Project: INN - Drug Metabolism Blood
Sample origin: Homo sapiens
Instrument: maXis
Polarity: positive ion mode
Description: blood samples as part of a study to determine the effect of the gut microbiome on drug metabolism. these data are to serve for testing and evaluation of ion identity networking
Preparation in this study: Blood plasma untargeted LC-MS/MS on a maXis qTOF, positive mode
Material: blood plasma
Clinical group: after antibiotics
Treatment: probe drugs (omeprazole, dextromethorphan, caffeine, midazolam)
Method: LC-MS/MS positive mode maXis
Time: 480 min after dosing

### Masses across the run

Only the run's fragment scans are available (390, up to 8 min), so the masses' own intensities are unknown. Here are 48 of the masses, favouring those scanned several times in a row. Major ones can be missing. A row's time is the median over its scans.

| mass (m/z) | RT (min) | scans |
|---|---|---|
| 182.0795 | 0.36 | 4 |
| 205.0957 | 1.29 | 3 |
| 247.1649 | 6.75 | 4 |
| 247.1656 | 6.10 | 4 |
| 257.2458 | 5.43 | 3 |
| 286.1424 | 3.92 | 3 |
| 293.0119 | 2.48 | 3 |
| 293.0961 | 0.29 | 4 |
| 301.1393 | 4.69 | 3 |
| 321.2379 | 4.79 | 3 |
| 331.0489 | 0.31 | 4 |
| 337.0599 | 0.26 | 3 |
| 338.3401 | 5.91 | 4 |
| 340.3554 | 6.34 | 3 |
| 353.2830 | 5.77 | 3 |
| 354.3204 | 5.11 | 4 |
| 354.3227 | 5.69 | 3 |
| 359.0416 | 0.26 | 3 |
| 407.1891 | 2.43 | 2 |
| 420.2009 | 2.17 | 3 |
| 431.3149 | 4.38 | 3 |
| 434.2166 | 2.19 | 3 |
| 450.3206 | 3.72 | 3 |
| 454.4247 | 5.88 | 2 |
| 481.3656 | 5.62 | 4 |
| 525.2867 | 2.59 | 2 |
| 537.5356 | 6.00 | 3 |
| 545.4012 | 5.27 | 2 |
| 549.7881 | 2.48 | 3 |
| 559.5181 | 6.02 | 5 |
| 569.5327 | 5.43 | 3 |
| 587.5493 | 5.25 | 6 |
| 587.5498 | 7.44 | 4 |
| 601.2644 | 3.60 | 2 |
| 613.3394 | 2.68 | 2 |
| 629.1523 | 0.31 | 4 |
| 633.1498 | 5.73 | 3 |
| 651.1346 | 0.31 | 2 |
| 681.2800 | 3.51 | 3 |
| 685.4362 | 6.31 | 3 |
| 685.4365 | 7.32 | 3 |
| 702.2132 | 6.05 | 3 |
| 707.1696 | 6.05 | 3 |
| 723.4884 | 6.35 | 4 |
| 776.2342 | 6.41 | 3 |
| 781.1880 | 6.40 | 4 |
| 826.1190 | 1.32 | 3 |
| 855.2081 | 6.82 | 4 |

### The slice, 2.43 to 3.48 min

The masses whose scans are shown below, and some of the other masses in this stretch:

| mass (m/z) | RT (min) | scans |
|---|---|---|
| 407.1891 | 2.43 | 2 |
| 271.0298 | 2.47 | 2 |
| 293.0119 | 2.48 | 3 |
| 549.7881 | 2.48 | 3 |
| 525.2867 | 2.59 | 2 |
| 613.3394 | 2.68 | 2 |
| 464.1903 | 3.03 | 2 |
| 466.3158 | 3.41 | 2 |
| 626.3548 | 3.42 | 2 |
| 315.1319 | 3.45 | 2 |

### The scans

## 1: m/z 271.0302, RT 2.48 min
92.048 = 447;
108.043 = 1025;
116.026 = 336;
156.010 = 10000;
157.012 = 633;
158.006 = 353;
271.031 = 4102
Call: Putatively sulfamethizole (C9H10N4O2S2, [M+H]+): Cc1nnc(NS(=O)(=O)c2ccc(N)cc2)s1. Compound class: Benzene and substituted derivatives.
Peak assignments:
92.048: C6H6N+ (*c1ccc(N)cc1)
271.031: C9H11N4O2S2+ (precursor)

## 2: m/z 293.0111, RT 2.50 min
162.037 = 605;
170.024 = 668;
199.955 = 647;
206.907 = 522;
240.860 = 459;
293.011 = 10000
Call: Elutes with scan 1, and the two masses fit one molecule, C9H10N4O2S2, as [M+H]+ there and [M+Na]+ here. That would make the ion C9H10N4NaO2S2+.

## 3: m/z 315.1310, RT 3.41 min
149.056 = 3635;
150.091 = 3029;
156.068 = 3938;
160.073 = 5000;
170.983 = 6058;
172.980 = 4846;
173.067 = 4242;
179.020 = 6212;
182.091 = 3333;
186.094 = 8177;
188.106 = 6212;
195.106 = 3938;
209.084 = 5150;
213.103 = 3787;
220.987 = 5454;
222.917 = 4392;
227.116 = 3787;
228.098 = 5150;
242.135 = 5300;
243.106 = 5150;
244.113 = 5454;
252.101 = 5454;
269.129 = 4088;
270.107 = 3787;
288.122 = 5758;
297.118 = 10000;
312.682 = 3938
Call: Best ion formula, uncertain: C17H19N2O4+. A better scan would help confirm this.

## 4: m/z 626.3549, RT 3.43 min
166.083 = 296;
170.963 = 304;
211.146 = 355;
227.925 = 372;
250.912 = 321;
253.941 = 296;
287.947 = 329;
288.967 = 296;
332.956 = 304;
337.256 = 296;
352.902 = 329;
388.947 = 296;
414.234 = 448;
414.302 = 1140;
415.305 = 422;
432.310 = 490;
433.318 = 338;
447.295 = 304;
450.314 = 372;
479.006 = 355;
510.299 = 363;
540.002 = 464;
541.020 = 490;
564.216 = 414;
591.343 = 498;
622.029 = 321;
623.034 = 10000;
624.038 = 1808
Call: Best ion formula, uncertain: C32H52NO11+. A better scan would help confirm this. Much of the strong signal is not assigned to this ion.

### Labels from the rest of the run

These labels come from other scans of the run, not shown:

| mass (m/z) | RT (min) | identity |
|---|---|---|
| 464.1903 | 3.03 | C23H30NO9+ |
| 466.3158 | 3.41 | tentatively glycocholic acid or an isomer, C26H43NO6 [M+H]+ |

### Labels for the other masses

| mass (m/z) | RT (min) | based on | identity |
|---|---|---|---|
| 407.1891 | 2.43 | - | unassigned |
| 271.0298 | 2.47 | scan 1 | putatively sulfamethizole, C9H10N4O2S2 [M+H]+, often an added standard |
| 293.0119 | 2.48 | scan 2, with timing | probably [M+Na]+ of the molecule that gives 271.0298 (putatively sulfamethizole), often an added standard |
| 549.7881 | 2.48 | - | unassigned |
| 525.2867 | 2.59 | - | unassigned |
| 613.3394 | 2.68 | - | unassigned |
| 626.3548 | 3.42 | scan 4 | tentatively C32H52NO11+ (the spectrum may be mixed) |
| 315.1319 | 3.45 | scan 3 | tentatively C17H19N2O4+ |

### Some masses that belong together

- At 2.47 min, 2 masses probably come from one molecule, putatively sulfamethizole (C9H10N4O2S2), often an added standard: 271.0298 [M+H]+ and 293.0119 [M+Na]+.